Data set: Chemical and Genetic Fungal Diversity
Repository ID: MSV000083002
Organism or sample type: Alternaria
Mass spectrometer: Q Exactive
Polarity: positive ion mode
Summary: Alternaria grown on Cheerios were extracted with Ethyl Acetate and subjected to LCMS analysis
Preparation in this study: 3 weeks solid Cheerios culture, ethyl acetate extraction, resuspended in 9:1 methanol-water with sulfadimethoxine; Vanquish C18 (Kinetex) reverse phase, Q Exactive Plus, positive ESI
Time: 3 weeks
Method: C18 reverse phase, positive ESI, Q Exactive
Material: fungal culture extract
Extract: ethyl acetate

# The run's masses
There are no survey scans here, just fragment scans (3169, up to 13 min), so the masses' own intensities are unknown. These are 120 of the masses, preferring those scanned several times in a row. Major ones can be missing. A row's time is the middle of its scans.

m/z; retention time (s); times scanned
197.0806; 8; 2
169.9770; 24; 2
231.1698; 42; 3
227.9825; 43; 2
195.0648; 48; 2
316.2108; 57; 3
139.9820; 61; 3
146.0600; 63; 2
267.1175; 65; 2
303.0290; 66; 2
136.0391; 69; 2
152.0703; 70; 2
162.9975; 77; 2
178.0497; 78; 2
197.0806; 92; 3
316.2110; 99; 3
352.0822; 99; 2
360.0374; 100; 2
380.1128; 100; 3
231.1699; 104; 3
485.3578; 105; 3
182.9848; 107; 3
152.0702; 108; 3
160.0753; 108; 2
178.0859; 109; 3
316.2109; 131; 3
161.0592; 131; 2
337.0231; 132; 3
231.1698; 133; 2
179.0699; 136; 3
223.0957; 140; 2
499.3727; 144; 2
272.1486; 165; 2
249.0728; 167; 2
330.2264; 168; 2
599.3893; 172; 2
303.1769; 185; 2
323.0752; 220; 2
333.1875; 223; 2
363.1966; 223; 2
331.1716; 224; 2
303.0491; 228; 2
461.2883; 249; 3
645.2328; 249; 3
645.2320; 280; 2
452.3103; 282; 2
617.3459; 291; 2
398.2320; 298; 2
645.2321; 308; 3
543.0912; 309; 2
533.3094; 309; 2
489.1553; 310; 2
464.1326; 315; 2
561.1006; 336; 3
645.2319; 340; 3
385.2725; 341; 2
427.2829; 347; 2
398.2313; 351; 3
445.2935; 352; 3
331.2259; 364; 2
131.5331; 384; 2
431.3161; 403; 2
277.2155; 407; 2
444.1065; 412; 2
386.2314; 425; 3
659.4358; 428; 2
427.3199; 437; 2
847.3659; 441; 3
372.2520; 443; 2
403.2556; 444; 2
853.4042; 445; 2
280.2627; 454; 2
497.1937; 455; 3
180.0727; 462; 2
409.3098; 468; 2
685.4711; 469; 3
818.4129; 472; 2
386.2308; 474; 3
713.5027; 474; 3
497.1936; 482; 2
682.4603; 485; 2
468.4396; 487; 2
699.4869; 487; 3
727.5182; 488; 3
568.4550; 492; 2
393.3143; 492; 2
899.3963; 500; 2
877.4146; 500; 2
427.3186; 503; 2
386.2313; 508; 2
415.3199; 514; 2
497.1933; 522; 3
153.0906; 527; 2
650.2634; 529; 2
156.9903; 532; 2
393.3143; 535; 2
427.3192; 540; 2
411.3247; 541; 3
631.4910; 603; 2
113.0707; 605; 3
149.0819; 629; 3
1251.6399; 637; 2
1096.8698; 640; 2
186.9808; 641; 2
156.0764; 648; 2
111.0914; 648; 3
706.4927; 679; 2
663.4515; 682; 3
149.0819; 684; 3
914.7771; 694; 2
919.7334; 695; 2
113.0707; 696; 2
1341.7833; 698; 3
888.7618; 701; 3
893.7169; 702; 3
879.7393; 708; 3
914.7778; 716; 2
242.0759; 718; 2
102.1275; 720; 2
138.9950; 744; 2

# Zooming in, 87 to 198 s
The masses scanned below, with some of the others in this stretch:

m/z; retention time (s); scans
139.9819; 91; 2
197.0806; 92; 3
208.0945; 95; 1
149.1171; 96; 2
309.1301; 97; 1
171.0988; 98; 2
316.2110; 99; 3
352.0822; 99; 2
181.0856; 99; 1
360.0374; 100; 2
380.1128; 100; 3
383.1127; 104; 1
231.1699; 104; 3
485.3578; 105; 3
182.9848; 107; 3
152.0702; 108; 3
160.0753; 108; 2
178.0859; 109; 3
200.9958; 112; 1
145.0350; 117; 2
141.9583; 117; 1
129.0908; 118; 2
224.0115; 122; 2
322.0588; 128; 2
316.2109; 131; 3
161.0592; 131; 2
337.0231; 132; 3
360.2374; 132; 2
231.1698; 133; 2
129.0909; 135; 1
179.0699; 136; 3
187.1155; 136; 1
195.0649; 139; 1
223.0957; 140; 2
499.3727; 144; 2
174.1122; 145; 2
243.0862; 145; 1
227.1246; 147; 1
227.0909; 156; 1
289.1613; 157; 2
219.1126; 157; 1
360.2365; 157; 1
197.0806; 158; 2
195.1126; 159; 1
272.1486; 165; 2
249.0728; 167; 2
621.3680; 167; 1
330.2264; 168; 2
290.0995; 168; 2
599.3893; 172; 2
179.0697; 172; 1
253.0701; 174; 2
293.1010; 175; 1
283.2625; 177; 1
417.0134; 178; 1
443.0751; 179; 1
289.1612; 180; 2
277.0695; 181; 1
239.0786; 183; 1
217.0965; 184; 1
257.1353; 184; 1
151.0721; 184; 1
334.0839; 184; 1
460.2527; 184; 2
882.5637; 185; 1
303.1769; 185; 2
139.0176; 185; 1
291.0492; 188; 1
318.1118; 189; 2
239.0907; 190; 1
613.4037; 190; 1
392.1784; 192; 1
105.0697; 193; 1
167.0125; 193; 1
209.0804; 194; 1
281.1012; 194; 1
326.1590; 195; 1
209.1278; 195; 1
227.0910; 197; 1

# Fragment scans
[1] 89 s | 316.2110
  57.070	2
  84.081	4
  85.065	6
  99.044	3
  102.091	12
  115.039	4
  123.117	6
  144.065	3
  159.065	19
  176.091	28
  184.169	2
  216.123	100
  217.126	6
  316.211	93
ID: Tentatively COC(=O)CCC(=O)OCCN1C(C)(C)CC(O)CC1(C)C (C16H29NO5, [M+H]+).
Structure candidates for C16H29NO5 [M+H]+, most likely first:
- 0.66 COC(=O)CCC(=O)OCCN1C(C)(C)CC(O)CC1(C)C
- 0.06 C=C(CC(=O)OC)OOCCN1C(C)(C)CC(O)CC1(C)C
- 0.03 COC(=O)CCC(=O)OCCN1C(C)(C)CCC(O)C1(C)C
- 0.25 none of these
Peak formulas, by exact mass:
- m/z 85.065 C5H9O+
- m/z 102.091 C5H12NO+
- m/z 115.039 C5H7O3+
- m/z 123.117 C9H15+ loss of C7H15NO5
- m/z 159.065 C7H11O4+ loss of C9H19NO
- m/z 176.091 C7H14NO4+ loss of C9H16O
- m/z 216.123 C10H18NO4+ loss of C6H12O
- m/z 316.211 precursor

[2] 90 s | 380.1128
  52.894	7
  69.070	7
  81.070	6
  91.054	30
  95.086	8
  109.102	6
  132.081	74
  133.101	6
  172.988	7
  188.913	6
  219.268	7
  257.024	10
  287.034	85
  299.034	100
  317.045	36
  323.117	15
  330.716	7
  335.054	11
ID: Fragments with one fitting formula: 133.101 C10H13+, 132.081 C9H10N+, 109.102 C8H13+, 95.086 C7H11+, 91.054 C7H7+, 81.070 C6H9+, 69.070 C5H9+. Tentative formulas, best first: C19H20ClN3NaO2+, score 0.23; C16H23NNaO6S+, score 0.10. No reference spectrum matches.

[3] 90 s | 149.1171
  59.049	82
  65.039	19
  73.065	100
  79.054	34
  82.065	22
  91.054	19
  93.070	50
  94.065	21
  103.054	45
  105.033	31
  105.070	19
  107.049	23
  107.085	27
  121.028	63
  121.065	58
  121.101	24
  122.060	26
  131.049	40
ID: C7H17O3+; most likely C7H16O3 as [M+H]+. No structure assigned.

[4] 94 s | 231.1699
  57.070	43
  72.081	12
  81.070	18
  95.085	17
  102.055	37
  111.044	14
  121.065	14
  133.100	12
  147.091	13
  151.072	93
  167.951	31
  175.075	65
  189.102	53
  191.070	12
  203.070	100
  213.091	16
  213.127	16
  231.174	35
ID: Ion formula C11H23N2O3+; adduct and structure open. This scan alone may not settle the call.

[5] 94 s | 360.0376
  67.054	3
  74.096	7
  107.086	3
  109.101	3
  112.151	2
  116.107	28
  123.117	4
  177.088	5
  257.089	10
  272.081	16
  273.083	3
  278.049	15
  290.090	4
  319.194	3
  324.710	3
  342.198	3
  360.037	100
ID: Fragments with one fitting formula: 123.117 C9H15+, 116.107 C6H14NO+, 109.101 C8H13+, 107.086 C8H11+, 74.096 C4H12N+, 67.054 C5H7+. No formula scored well. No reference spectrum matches.

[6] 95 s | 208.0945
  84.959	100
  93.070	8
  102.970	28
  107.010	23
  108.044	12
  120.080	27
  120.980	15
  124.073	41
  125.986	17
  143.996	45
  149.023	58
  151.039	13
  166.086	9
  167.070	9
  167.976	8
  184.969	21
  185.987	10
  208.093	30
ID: Tentative composition C9H15NNaO3+. This ion alone may not settle the call. Some main peaks are unassigned, so the spectrum may be mixed.

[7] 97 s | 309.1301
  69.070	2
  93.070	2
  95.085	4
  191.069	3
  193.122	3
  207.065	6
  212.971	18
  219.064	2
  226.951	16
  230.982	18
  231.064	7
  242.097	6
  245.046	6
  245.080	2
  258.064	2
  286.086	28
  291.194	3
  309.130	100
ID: Tentative composition C14H22NaO6+. This ion alone may not settle the call.

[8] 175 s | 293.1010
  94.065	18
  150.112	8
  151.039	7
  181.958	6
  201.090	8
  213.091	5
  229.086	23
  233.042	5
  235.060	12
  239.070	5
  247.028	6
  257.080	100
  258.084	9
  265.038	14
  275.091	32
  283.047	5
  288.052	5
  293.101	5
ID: [M+H]+ of C15H16O6. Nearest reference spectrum Altenuene, COc1cc(O)c2c(c1)C1=CC(O)C(O)CC1(C)OC2=O; the fit is partial, so an isomer is as likely.
Peak formulas, by exact mass:
- m/z 201.090 C13H13O2+ loss of C2H4O4
- m/z 213.091 C14H13O2+ loss of CH4O4
- m/z 229.086 C14H13O3+ loss of CH2O2 + H2O
- m/z 239.070 C15H11O3+ loss of 3 H2O
- m/z 257.080 C15H13O4+ loss of 2 H2O
- m/z 275.091 C15H15O5+ loss of H2O
- m/z 293.101 precursor

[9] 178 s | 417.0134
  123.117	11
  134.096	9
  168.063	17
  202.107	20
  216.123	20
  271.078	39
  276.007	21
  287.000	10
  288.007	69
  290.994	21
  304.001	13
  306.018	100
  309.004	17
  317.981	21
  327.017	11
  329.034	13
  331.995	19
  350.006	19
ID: Fragments with one fitting formula: 134.096 C9H12N+, 123.117 C9H15+. No formula scored well. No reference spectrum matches.

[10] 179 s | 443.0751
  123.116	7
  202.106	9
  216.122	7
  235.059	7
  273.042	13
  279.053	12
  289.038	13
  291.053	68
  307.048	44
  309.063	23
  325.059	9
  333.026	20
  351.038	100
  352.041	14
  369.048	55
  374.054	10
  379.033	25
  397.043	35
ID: Fragments with one fitting formula: 123.116 C9H15+. No formula scored well. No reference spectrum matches.

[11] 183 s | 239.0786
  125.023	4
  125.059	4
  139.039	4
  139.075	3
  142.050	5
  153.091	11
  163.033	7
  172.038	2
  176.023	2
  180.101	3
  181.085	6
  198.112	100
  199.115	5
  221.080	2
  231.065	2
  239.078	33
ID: Ion formula C12H12N2NaO2+; adduct and structure open. This ion alone may not settle the call. Some main peaks are unassigned, so the spectrum may be mixed.

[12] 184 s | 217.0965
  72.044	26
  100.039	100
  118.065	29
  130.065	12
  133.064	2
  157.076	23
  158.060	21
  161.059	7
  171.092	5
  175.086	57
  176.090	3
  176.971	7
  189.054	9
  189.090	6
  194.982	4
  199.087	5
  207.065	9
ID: Likely N-Acetyl-beta-oxotryptamine, CC(=O)NCC(=O)c1c[nH]c2ccccc12 (C12H12N2O2, [M+H]+).
Structure candidates for C12H12N2O2 [M+H]+, most likely first:
- 0.70 N-Acetyl-beta-oxotryptamine, CC(=O)NCC(=O)c1c[nH]c2ccccc12
- 0.04 N-[(1S)-1-(1H-indol-3-yl)-2-oxoethyl]acetamide, CC(=O)NC(C=O)c1c[nH]c2ccccc12
- 0.26 none of these
Peak formulas, by exact mass:
- m/z 72.044 C3H6NO+ loss of C9H7NO
- m/z 100.039 C4H6NO2+ (piece *C(=O)CNC(C)=O)
- m/z 118.065 C8H8N+ (piece *c1c[nH]c2ccccc12)
- m/z 130.065 C9H8N+ indolylmethyl (quinolinium)
- m/z 157.076 C10H9N2+ loss of C2H4O2
- m/z 158.060 C10H8NO+ (piece *CC(=O)c1c[nH]c2ccccc12)
- m/z 161.059 C10H9O2+ loss of C2H4N2
- m/z 171.092 C11H11N2+ loss of CH2O2
- m/z 175.086 C10H11N2O+ loss of C2H2O

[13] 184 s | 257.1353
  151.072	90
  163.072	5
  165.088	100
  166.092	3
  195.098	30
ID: Tentative composition C9H17N6O3+.
Structure candidates for C9H16N6O3 [M+H]+, most likely first:
- 0.11 COCNc1nc(NCC=O)nc(NCOC)n1
- 0.05 N-[4,6-bis(methoxymethylamino)-1,3,5-triazin-2-yl]acetamide, COCNc1nc(NCOC)nc(NC(C)=O)n1
- 0.84 none of these
Peak formulas, by exact mass:
- m/z 163.072 C6H7N6+
- m/z 165.088 C6H9N6+ loss of C3H8O3
- m/z 195.098 C7H11N6O+ loss of C2H6O2

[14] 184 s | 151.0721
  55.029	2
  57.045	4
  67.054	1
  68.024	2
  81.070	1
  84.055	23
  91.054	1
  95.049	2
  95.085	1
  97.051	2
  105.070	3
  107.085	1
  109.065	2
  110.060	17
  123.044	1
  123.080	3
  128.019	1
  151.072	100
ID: Fragments with one fitting formula: 110.060 C6H8NO+, 109.065 C7H9O+, 97.051 C3H5N4+, 95.085 C7H11+, 95.049 C6H7O+, 84.055 C3H6N3+, 81.070 C6H9+, 68.024 C2H2N3+, 67.054 C5H7+, 57.045 C2H5N2+. No formula scored well. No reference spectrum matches.

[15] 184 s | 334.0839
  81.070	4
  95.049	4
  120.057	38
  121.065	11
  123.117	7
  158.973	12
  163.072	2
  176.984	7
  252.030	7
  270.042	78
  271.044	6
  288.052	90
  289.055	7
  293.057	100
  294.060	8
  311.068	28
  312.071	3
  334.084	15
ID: Fragments with one fitting formula: 123.117 C9H15+, 121.065 C8H9O+. No formula scored well. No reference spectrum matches.

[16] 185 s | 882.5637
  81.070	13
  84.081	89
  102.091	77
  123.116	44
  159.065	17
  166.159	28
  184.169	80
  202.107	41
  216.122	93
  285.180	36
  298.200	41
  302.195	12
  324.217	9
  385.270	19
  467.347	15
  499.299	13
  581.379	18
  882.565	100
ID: Fragments with one fitting formula: 166.159 C11H20N+, 159.065 C7H11O4+, 123.116 C9H15+, 102.091 C5H12NO+, 84.081 C5H10N+, 81.070 C6H9+. No formula scored well. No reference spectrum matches.

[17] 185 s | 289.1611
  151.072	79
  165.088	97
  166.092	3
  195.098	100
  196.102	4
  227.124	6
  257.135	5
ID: Tentatively COCN(CO)c1nc(N)nc(N(COC)COC)n1 (C10H20N6O4, [M+H]+).
Structure candidates for C10H20N6O4 [M+H]+, most likely first:
- 0.50 COCN(CO)c1nc(N)nc(N(COC)COC)n1
- 0.13 COCNc1nc(NCOC)nc(N(CO)COC)n1
- 0.37 none of these
Peak formulas, by exact mass:
- m/z 195.098 C7H11N6O+
- m/z 227.124 C8H15N6O2+ loss of C2H6O2
- m/z 257.135 C9H17N6O3+ loss of CH4O

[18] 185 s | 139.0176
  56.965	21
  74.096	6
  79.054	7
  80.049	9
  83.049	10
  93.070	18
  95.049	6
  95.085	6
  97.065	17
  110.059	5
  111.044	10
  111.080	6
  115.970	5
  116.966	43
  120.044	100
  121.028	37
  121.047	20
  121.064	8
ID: No formula scored well. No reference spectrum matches.

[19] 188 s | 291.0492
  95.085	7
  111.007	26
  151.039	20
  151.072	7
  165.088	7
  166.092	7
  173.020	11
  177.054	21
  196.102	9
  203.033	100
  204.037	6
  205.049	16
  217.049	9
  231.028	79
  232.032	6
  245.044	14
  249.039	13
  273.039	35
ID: C14H11O7+; most likely C14H10O7 as [M+H]+. No structure assigned.
Peak formulas, by exact mass:
- m/z 111.007 C5H3O3+ loss of C9H8O4
- m/z 151.039 C8H7O3+ loss of C6H4O4
- m/z 177.054 C10H9O3+ loss of C4H2O4
- m/z 203.033 C11H7O4+ loss of C3H4O3
- m/z 205.049 C11H9O4+ loss of C3H2O3
- m/z 217.049 C12H9O4+ loss of C2H2O3
- m/z 231.028 C12H7O5+ loss of C2H4O2
- m/z 245.044 C13H9O5+ loss of CH2O2
- m/z 249.039 C12H9O6+ loss of C2H2O
- m/z 273.039 C14H9O6+ loss of H2O

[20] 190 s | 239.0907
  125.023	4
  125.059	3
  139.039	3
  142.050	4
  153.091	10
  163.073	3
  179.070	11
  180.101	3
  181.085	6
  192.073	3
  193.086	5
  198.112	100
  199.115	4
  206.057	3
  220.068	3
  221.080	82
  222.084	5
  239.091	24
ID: C12H15O5+; most likely C12H14O5 as [M+H]+. No structure assigned.

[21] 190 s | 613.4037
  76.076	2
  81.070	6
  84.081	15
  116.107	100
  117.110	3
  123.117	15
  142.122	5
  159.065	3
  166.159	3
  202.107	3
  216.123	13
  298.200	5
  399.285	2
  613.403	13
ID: Tentative composition C32H57N2O9+.
Peak formulas, by exact mass:
- m/z 81.070 C6H9+
- m/z 84.081 C5H10N+
- m/z 116.107 C6H14NO+
- m/z 123.117 C9H15+
- m/z 142.122 C8H16NO+
- m/z 216.123 C10H18NO4+
- m/z 298.200 C16H28NO4+
- m/z 613.403 precursor

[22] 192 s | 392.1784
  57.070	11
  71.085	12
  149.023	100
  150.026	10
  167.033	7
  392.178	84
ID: C17H27N3NaO6+; most likely C17H27N3O6 as [M+Na]+. No structure assigned. This ion alone may not settle the call.
Peak formulas, by exact mass:
- m/z 57.070 C4H9+
- m/z 71.085 C5H11+
- m/z 149.023 C8H5O3+
- m/z 167.033 C8H7O4+
- m/z 392.178 precursor

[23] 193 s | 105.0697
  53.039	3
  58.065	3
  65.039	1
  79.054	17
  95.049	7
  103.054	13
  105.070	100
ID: Ion formula C8H9+; adduct and structure open.

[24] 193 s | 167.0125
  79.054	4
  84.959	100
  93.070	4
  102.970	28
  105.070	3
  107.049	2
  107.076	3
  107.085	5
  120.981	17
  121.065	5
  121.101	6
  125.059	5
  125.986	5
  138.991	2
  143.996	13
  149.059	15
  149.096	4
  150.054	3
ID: Likely inorganic or metal-containing ion.

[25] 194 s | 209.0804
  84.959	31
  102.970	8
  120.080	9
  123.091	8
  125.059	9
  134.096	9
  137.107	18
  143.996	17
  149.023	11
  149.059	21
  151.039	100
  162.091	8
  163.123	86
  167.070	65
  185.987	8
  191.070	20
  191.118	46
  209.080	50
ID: Ion formula C11H13O4+; adduct and structure open. This scan alone may not settle the call.
Structure candidates, most likely first:
- 0.18 1-(4-hydroxy-3-methoxyphenyl)butane-1,2-dione, CCC(=O)C(=O)c1ccc(O)c(OC)c1 as [M+H]+
- 0.04 6-(hydroxymethyl)-4-methoxy-5-(2-oxobutyl)pyran-2-one, CCC(=O)Cc1c(OC)cc(=O)oc1CO as [M+H-H2O]+
- 0.78 none of these
Peak formulas, by exact mass:
- m/z 125.059 C7H9O2+ loss of C4H4O2
- m/z 149.023 C8H5O3+ loss of C3H8O
- m/z 149.059 C9H9O2+ loss of C2H4O2
- m/z 151.039 C8H7O3+ loss of C3H6O
- m/z 167.070 C9H11O3+ loss of C2H2O
- m/z 191.070 C11H11O3+ loss of H2O
- m/z 209.080 precursor

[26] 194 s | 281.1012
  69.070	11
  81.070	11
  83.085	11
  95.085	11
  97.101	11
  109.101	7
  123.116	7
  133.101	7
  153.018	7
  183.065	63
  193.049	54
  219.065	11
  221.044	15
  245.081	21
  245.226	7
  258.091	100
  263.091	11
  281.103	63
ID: C14H17O6+; most likely C14H16O6 as [M+H]+. No structure assigned.
Peak formulas, by exact mass:
- m/z 69.070 C5H9+
- m/z 81.070 C6H9+
- m/z 83.085 C6H11+ loss of C8H6O6
- m/z 95.085 C7H11+ loss of C7H6O6
- m/z 97.101 C7H13+ loss of C7H4O6
- m/z 109.101 C8H13+ loss of C6H4O6
- m/z 133.101 C10H13+ loss of C4H4O6
- m/z 153.018 C7H5O4+ loss of C7H12O2
- m/z 183.065 C9H11O4+ loss of C5H6O2
- m/z 193.049 C10H9O4+ loss of C4H8O2
- m/z 219.065 C12H11O4+ loss of C2H6O2
- m/z 221.044 C11H9O5+ loss of C3H8O
- m/z 245.081 C14H13O4+ loss of 2 H2O
- m/z 263.091 C14H15O5+ loss of H2O
- m/z 281.103 precursor

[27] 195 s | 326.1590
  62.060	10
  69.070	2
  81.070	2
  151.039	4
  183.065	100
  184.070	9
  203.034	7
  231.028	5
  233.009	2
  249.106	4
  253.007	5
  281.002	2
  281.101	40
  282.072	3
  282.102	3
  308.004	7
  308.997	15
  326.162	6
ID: C16H24NO6+; most likely C16H20O6 as [M+NH4]+. No structure assigned. This scan alone may not settle the call.
Peak formulas, by exact mass:
- m/z 151.039 C8H7O3+ loss of C8H17NO3
- m/z 183.065 C9H11O4+ loss of C7H13NO2
- m/z 281.101 C14H17O6+ loss of C2H7N
- m/z 326.162 precursor

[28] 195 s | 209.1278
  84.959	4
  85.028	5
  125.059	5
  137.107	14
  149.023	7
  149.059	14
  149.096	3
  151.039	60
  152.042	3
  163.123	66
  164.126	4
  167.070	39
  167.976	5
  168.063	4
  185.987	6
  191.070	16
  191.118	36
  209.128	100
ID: Ion formula C11H17N2O2+; adduct and structure open. This scan alone may not settle the call.
Peak formulas, by exact mass:
- m/z 85.028 C4H5O2+ loss of C7H12N2
- m/z 125.059 C7H9O2+ loss of C4H8N2
- m/z 137.107 C8H13N2+ loss of C3H4O2
- m/z 149.059 C9H9O2+ loss of C2H8N2
- m/z 149.096 C10H13O+ loss of CH4N2O
- m/z 163.123 C10H15N2+ loss of CH2O2
- m/z 191.118 C11H15N2O+ loss of H2O
- m/z 209.128 precursor

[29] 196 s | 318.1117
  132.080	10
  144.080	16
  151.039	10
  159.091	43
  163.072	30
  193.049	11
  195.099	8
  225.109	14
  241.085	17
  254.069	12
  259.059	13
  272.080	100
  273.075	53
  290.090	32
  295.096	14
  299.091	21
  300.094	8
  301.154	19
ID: Fragments with one fitting formula: 159.091 C10H11N2+, 144.080 C10H10N+, 132.080 C9H10N+. No formula scored well. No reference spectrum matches.

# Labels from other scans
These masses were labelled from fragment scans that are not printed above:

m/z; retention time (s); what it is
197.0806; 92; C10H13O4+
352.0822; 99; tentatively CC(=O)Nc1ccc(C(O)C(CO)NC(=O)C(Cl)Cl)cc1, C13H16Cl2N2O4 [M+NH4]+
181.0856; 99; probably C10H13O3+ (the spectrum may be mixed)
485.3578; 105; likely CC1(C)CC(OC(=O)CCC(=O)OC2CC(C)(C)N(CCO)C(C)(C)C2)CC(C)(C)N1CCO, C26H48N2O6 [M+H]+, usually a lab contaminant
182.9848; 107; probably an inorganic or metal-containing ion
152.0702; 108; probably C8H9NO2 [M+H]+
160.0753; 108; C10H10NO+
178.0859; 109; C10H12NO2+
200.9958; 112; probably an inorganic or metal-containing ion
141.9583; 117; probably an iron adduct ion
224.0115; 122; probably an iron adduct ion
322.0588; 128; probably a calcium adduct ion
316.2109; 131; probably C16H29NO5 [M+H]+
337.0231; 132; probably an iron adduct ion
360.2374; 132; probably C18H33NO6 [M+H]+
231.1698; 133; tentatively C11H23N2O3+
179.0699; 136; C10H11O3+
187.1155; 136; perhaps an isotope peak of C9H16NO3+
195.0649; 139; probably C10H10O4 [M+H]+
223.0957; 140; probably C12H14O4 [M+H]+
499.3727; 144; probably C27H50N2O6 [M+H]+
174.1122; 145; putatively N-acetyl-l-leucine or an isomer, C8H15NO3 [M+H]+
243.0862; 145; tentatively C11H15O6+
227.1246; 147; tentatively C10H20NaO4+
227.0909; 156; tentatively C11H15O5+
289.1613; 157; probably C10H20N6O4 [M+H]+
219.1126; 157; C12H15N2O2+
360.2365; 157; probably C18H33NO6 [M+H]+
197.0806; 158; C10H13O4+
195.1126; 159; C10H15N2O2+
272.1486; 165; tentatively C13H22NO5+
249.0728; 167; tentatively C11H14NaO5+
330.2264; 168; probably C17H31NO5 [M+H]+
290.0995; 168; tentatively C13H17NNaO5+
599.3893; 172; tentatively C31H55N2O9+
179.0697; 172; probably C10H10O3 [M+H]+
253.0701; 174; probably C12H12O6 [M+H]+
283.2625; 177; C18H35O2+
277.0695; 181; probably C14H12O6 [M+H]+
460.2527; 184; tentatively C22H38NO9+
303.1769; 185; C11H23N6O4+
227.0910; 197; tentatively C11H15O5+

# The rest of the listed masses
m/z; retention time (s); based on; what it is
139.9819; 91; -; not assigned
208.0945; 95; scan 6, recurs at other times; tentatively C9H15NNaO3+ (the spectrum may be mixed) (perhaps background, or a peak's tail)
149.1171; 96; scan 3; probably C7H16O3 [M+H]+
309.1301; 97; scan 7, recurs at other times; tentatively C14H22NaO6+ (perhaps background, or a peak's tail)
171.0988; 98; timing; probably [M+Na]+ of the molecule that gives 149.1171 (C7H16O3)
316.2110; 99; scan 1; tentatively COC(=O)CCC(=O)OCCN1C(C)(C)CC(O)CC1(C)C, C16H29NO5 [M+H]+, usually a lab contaminant
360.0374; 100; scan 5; not assigned
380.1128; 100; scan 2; not assigned
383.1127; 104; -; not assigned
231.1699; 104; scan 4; probably C11H23N2O3+
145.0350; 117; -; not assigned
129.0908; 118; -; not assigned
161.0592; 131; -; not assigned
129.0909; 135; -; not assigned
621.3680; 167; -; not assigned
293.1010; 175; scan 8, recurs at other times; tentatively Altenuene or an isomer, C15H16O6 [M+H]+ (perhaps background, or a peak's tail)
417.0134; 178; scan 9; not assigned
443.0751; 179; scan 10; not assigned
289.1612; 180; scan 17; tentatively COCN(CO)c1nc(N)nc(N(COC)COC)n1, C10H20N6O4 [M+H]+, usually a lab contaminant
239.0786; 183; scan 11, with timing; probably [M+Na]+ of the molecule that gives 217.0965 (likely N-Acetyl-beta-oxotryptamine)
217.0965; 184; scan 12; likely N-Acetyl-beta-oxotryptamine, C12H12N2O2 [M+H]+
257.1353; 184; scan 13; tentatively C9H17N6O3+
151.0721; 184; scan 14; not assigned
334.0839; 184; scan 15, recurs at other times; not assigned (perhaps background, or a peak's tail)
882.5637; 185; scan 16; not assigned
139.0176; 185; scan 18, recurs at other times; not assigned (perhaps background, or a peak's tail)
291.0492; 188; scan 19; probably C14H10O7 [M+H]+
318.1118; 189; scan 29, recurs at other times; not assigned (perhaps background, or a peak's tail)
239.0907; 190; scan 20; probably C12H14O5 [M+H]+
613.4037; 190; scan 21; tentatively C32H57N2O9+
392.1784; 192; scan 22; probably C17H27N3O6 [M+Na]+
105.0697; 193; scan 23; probably C8H9+
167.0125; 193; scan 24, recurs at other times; probably an inorganic or metal-containing ion (perhaps background, or a peak's tail)
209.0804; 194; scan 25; probably C11H13O4+
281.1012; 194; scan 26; probably C14H16O6 [M+H]+
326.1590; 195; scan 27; probably C16H20O6 [M+NH4]+
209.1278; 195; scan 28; probably C11H17N2O2+

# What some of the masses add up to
- At 96 s, 2 masses probably come from one molecule, C7H16O3: 149.1171 [M+H]+ and 171.0988 [M+Na]+.
- At 184 s, 2 masses probably come from one molecule, likely N-Acetyl-beta-oxotryptamine (C12H12N2O2): 217.0965 [M+H]+ and 239.0786 [M+Na]+.